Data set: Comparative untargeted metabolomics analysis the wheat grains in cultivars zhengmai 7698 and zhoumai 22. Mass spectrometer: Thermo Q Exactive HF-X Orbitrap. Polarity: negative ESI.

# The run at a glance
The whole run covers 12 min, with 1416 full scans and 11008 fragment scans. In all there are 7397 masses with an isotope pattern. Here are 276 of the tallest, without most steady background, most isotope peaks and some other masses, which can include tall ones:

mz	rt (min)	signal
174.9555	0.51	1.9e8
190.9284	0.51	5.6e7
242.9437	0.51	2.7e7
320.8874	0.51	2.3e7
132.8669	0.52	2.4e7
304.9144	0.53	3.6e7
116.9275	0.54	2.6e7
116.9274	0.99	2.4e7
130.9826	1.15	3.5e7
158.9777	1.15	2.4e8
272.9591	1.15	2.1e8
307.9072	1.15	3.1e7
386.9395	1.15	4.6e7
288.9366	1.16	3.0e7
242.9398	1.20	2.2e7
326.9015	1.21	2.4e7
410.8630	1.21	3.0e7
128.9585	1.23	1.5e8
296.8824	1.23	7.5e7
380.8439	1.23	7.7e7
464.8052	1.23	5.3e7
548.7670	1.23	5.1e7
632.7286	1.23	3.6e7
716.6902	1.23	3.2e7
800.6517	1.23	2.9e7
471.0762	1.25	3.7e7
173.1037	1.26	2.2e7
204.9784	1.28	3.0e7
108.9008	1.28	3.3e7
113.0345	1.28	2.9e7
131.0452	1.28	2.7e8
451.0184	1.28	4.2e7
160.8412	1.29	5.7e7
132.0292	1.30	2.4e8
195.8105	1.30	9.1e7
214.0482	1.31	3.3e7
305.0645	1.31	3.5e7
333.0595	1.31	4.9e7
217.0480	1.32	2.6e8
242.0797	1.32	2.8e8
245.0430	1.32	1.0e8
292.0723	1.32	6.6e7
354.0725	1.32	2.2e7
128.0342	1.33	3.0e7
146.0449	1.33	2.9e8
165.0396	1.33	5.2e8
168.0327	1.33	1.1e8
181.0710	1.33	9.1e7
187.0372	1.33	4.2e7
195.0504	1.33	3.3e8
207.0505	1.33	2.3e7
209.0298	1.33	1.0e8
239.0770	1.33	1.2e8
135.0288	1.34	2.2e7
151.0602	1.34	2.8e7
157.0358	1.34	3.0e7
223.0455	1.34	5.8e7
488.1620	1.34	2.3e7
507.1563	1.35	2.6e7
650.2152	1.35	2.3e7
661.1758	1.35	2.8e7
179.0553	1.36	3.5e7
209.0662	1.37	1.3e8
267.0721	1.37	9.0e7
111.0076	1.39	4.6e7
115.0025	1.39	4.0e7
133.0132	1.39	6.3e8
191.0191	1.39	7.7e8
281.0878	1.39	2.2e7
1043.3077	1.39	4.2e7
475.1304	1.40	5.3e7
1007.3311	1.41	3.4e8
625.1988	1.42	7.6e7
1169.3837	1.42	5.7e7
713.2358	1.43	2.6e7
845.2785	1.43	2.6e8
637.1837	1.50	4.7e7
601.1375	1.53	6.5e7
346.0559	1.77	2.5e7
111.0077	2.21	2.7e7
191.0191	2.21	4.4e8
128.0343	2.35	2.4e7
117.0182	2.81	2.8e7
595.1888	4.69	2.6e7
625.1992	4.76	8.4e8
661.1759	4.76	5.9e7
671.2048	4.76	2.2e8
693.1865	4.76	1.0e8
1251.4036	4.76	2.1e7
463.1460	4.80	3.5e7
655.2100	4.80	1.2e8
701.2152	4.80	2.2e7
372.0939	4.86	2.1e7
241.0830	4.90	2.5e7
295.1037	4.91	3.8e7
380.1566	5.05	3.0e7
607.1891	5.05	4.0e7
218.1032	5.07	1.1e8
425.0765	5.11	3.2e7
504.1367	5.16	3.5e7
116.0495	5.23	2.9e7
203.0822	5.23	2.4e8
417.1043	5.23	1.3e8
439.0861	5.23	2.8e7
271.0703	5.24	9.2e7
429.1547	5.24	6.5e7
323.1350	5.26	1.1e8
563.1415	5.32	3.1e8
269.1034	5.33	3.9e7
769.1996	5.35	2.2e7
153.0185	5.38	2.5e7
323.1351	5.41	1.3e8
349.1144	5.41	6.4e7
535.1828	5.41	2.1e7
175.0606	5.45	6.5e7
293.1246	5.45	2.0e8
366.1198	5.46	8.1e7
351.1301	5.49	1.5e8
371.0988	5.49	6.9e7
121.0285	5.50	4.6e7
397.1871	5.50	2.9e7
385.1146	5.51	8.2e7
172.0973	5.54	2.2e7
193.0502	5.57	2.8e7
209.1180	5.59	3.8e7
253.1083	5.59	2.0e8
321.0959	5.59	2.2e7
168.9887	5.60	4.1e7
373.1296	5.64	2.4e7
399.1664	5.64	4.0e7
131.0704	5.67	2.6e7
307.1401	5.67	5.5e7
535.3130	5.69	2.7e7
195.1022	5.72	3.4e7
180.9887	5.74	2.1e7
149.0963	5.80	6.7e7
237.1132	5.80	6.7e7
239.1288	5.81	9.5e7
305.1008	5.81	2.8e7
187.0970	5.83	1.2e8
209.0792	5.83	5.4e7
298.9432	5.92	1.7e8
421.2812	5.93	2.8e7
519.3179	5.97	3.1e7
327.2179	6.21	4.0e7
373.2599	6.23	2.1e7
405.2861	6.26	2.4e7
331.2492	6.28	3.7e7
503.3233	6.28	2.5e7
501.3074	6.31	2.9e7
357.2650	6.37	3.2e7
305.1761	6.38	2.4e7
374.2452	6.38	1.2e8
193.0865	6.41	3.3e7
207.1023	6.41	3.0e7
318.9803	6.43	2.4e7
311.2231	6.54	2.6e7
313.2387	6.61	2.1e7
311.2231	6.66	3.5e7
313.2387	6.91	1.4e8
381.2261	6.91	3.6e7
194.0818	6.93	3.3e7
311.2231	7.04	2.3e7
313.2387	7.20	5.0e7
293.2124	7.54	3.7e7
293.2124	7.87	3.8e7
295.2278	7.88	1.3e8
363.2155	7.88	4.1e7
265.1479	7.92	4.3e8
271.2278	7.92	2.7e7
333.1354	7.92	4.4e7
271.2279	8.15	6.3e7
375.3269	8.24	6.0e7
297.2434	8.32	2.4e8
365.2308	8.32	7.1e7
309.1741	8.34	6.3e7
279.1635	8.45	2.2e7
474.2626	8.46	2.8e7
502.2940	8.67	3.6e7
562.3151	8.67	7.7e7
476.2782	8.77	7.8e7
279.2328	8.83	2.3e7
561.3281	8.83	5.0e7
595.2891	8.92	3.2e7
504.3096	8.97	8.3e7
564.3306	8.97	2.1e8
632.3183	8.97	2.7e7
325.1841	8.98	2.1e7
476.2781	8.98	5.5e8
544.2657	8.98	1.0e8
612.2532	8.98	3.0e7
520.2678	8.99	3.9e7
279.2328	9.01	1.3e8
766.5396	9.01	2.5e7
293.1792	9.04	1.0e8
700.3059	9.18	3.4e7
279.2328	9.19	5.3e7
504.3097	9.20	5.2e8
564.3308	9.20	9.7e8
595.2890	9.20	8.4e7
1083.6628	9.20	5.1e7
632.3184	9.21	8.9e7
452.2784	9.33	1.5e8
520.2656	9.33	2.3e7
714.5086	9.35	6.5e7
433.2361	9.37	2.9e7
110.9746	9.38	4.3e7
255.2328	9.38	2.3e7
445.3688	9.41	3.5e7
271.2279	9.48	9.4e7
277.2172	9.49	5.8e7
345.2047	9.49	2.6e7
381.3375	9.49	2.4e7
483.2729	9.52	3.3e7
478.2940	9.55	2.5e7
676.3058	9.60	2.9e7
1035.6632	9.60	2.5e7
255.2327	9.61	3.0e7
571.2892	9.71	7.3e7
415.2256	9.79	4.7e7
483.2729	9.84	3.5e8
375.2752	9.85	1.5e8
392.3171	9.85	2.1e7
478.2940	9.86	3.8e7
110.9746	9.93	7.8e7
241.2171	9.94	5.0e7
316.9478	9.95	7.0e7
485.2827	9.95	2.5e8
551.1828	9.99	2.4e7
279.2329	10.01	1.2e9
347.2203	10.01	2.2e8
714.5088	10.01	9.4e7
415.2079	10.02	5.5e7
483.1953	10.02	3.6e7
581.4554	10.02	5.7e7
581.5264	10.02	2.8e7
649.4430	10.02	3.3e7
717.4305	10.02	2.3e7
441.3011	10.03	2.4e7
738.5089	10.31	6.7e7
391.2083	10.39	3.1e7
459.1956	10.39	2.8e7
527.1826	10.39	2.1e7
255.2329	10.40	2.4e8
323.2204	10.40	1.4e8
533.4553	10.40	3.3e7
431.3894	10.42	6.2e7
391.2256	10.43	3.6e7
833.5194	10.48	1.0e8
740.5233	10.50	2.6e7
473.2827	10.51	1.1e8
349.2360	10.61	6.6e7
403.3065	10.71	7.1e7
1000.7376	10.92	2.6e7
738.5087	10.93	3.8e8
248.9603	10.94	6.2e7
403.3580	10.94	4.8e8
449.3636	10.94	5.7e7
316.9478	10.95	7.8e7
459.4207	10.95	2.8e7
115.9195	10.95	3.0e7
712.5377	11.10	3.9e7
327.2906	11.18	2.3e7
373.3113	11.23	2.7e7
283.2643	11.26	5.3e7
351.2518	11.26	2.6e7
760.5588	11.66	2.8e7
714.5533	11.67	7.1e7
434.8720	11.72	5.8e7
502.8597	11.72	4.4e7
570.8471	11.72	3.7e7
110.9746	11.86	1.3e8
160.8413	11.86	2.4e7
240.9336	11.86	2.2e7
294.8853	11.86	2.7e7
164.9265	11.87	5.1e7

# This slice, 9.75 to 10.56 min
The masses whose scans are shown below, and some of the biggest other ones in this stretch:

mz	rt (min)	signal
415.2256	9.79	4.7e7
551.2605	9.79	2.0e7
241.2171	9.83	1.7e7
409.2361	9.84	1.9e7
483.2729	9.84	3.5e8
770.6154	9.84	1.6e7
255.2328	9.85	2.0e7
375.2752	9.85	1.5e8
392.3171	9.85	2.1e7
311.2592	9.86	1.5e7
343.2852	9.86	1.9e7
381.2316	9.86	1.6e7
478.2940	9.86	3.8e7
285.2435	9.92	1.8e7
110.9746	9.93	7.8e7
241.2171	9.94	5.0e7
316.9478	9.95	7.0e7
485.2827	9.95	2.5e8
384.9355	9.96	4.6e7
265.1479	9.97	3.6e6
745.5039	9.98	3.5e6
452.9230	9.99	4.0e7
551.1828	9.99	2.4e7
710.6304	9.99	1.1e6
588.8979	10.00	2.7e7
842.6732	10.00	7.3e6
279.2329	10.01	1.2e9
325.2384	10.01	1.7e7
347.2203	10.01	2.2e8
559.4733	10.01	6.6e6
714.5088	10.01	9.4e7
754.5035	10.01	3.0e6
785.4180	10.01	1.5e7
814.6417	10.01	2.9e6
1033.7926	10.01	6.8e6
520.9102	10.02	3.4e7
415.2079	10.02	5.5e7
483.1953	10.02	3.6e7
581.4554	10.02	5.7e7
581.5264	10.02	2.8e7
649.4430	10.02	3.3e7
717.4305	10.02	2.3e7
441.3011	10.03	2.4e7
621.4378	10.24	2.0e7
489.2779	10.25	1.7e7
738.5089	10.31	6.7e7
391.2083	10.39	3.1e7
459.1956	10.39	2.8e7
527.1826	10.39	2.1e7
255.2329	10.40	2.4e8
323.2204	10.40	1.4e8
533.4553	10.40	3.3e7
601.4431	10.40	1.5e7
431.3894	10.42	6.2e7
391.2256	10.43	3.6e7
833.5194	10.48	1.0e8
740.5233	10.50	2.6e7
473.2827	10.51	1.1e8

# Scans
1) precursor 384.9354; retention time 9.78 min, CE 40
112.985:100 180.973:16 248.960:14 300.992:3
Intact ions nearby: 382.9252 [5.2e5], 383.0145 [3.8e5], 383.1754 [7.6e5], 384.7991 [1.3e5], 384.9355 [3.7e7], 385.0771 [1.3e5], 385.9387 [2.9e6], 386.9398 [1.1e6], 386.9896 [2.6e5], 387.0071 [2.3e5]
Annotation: Likely salt cluster ion: C6O6F9Na2-. Confidence 0.96.

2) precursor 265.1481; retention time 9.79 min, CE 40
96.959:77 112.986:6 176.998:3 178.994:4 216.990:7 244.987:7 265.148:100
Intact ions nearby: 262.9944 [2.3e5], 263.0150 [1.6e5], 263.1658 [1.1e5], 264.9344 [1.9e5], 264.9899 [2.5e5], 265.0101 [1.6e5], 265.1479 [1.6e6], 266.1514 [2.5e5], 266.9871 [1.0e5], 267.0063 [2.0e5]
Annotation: Candidate ion formulas, none certain: C12H25O4S- 0.36.

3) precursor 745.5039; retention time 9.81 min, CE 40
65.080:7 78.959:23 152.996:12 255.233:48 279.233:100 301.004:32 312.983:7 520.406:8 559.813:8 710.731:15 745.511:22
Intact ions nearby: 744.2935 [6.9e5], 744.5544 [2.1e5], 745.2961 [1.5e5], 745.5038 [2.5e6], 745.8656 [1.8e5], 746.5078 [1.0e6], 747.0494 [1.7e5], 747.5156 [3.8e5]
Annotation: The fragments point to phosphatidylglycerol (or its isomer BMP): PG 16:0_18:2, C40H75O10P, [M-H]-.
Fragment ions: 78.959 = O3P-

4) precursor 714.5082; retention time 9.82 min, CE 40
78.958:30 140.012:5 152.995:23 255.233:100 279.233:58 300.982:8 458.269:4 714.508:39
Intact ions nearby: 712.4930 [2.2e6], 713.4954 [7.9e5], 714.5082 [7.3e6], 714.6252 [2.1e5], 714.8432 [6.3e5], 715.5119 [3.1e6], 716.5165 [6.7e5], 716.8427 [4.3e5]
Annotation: Lipid: PE 16:0_18:2 (C39H74NO8P, [M-H]-).
Fragment ions: 78.958 = O3P- | 152.995 = C3H6O5P- | 714.508 = C39H73NO8P- precursor

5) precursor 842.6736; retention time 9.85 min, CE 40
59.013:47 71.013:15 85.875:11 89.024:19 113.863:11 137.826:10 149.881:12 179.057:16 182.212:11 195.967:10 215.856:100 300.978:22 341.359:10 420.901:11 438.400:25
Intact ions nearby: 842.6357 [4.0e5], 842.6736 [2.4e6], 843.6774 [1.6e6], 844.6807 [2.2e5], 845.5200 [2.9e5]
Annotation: Tentative composition C48H92NO10-. Much of the strong signal is not assigned to this ion.

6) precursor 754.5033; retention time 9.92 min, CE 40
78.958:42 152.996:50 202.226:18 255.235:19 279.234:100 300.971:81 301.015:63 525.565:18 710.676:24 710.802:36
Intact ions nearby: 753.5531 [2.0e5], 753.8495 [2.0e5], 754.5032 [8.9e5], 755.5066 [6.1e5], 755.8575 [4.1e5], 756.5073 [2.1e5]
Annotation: Tentative composition C41H73NO9P-. A better scan would help confirm this.

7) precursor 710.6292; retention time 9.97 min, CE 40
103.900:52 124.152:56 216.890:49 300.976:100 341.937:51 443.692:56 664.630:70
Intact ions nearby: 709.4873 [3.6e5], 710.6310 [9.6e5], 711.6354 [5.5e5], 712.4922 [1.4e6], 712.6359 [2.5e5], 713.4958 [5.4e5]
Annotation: Tentative composition C43H84NO6-. This ion alone may not settle the call. Much of the strong signal is not assigned to this ion.

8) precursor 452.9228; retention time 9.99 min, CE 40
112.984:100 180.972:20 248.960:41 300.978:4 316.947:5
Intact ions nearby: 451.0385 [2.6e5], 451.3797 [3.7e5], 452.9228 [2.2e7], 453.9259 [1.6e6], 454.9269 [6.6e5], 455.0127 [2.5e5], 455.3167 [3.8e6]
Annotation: Reads as inorganic or metal-containing ion. Confidence 0.80.

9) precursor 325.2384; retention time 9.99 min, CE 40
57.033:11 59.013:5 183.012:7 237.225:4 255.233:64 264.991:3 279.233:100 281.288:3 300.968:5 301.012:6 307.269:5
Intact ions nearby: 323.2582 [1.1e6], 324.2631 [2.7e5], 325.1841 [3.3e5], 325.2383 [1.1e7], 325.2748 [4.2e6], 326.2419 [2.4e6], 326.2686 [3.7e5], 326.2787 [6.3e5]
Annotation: Tentative composition C19H33O4-.

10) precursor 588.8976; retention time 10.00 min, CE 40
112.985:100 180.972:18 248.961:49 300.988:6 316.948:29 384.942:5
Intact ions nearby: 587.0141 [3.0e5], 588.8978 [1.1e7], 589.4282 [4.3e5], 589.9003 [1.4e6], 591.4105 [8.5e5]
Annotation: Reads as inorganic or metal-containing ion. Confidence 0.80.

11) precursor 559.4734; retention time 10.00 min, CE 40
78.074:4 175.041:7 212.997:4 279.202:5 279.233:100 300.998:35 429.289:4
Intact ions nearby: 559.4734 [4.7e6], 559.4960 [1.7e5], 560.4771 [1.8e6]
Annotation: Comes out with scan 9, and the two masses fit one molecule, C18H32O2, as [M+HCOO]- there and [2M-H]- here. So this ion is probably C36H63O4-.

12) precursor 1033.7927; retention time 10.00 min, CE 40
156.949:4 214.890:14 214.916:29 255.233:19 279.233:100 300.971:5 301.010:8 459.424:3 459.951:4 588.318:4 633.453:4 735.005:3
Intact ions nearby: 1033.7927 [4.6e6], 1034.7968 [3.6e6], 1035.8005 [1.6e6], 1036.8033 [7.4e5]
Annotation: Tentative composition C61H109O12-.

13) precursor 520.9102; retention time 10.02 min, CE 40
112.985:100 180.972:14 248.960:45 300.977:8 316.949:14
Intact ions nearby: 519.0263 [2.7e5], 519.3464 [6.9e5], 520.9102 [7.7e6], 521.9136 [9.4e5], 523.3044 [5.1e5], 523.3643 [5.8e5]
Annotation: Reads as inorganic or metal-containing ion. Confidence 0.80.

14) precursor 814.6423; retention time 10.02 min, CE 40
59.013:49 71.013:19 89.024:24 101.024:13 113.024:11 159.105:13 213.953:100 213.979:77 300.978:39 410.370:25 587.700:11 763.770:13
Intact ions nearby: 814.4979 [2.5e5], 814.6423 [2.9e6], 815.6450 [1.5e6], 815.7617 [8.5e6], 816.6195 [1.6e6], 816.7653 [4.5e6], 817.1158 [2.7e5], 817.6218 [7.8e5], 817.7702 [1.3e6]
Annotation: Tentative composition C46H88NO10-. Much of the strong signal is not assigned to this ion.

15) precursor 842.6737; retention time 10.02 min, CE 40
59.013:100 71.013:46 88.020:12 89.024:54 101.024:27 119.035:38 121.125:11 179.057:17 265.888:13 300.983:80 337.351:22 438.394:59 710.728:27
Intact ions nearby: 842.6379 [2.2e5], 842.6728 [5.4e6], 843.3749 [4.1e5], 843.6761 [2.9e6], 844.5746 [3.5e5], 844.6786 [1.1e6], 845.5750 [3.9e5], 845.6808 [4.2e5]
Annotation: Ion C48H92NO10-, likely [M-H]- of C48H93NO10; structure open. Confidence 0.73.
Fragment ions: 59.013 = C2H3O2- | 71.013 = C3H3O2- | 89.024 = C3H5O3- | 101.024 = C4H5O3- | 119.035 = C4H7O4- | 179.057 = C9H9NO3-• | 438.394 = C27H52NO3-

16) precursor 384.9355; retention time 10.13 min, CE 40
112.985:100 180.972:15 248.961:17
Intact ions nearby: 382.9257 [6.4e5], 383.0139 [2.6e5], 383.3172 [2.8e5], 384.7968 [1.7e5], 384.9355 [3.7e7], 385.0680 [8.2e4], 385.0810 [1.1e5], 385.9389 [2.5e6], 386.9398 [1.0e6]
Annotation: Likely salt cluster ion: C6O6F9Na2-. Confidence 0.96.

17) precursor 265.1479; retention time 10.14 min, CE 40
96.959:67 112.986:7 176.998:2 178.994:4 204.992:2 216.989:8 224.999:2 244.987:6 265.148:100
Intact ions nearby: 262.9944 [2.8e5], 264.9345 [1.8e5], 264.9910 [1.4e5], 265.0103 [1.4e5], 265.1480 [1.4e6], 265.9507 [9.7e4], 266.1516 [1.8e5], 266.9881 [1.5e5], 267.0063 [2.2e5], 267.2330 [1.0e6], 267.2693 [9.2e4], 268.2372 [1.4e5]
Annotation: Candidate ion formulas, none certain: C12H25O4S- 0.14.

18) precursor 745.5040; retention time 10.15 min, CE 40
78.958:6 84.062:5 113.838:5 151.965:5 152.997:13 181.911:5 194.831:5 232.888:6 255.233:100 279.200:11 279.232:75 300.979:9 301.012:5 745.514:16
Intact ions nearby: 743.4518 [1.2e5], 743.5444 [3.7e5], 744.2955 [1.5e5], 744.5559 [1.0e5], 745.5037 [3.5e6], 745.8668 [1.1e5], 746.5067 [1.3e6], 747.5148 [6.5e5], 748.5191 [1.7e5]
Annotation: Composition C40H74O10P-; not identified further. A better scan would help confirm this.

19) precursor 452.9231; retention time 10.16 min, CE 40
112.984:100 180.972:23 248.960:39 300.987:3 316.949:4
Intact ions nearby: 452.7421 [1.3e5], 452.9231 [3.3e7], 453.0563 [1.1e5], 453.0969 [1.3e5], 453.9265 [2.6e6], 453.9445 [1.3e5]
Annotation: Reads as inorganic or metal-containing ion. Confidence 0.80.

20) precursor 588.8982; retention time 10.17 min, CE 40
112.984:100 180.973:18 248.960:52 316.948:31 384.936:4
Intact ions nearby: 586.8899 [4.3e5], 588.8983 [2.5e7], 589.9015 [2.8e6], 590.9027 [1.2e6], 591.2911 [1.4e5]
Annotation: Reads as inorganic or metal-containing ion. Confidence 0.80.

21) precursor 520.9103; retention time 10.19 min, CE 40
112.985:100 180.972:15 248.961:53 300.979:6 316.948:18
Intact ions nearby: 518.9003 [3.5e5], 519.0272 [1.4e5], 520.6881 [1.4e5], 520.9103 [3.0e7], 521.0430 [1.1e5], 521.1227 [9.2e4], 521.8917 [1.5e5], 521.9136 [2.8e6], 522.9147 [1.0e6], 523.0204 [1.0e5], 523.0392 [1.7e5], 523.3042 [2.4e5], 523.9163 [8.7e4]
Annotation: Reads as inorganic or metal-containing ion. Confidence 0.80.

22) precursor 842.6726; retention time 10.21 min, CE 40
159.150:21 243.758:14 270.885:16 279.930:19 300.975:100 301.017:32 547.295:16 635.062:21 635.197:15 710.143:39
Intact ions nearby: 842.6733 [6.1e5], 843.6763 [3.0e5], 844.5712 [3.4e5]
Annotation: Tentative composition C48H92NO10-. Much of the strong signal is not assigned to this ion.

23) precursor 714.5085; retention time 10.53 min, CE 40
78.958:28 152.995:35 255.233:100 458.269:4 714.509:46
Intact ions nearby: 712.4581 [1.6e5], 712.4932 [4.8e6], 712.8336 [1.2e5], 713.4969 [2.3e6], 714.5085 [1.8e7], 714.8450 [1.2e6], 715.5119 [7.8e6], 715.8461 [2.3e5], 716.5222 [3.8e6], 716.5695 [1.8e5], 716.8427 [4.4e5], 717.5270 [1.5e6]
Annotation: Composition C39H73NO8P-; not identified further. A better scan would help confirm this.

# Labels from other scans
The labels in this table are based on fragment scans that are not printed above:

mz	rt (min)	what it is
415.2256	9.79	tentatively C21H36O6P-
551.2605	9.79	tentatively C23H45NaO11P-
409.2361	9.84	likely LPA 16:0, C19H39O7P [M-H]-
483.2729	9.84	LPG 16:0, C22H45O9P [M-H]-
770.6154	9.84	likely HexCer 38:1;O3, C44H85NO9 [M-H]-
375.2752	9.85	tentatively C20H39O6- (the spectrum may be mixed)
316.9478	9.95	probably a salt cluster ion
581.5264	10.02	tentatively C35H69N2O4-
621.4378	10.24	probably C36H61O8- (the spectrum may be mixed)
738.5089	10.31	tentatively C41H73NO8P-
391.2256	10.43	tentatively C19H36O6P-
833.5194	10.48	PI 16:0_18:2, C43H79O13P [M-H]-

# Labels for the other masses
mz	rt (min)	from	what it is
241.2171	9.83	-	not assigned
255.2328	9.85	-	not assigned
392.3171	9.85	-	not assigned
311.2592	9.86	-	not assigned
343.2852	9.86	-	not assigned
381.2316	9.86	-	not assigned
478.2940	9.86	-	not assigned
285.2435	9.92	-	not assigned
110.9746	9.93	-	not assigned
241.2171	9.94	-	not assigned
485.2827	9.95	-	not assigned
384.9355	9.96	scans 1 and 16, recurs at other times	probably a salt cluster ion (perhaps background, or a peak's tail)
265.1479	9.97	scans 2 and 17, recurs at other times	not assigned (perhaps background, or a peak's tail)
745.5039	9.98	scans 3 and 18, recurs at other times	PG 16:0_18:2 or its isomer BMP, C40H75O10P [M-H]- (perhaps background, or a peak's tail)
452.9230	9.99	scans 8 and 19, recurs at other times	probably an inorganic or metal-containing ion (perhaps background, or a peak's tail)
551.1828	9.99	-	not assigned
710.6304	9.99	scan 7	tentatively C43H84NO6- (the spectrum may be mixed)
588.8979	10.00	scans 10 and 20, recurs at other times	probably an inorganic or metal-containing ion (perhaps background, or a peak's tail)
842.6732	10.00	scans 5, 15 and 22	probably C48H93NO10 [M-H]-
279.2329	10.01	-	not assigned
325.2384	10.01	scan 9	tentatively C19H33O4-, which with 347.2203 and 559.4733 fits [M+HCOO]- of C18H32O2
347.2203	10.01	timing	probably [M-H+HCOONa]- of the molecule that gives 325.2384 (tentatively C18H32O2)
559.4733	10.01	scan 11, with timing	probably [2M-H]- of the molecule that gives 325.2384 (tentatively C18H32O2)
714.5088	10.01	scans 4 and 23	PE 16:0_18:2, C39H74NO8P [M-H]-
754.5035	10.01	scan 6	tentatively C41H73NO9P-
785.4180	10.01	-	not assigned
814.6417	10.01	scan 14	tentatively C46H88NO10- (the spectrum may be mixed)
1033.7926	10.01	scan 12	tentatively C61H109O12-
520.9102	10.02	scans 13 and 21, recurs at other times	probably an inorganic or metal-containing ion (perhaps background, or a peak's tail)
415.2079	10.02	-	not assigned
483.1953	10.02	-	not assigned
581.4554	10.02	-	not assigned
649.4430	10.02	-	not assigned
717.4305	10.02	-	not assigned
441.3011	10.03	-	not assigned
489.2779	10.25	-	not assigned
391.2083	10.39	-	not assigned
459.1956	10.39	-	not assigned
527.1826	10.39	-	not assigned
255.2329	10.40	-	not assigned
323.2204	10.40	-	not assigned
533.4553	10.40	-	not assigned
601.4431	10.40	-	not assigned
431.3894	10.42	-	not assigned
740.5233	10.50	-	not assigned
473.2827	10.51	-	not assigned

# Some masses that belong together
- At 10.01 min, 3 masses probably come from one molecule, C18H32O2: 325.2384 [M+HCOO]-, 347.2203 [M-H+HCOONa]- and 559.4733 [2M-H]-.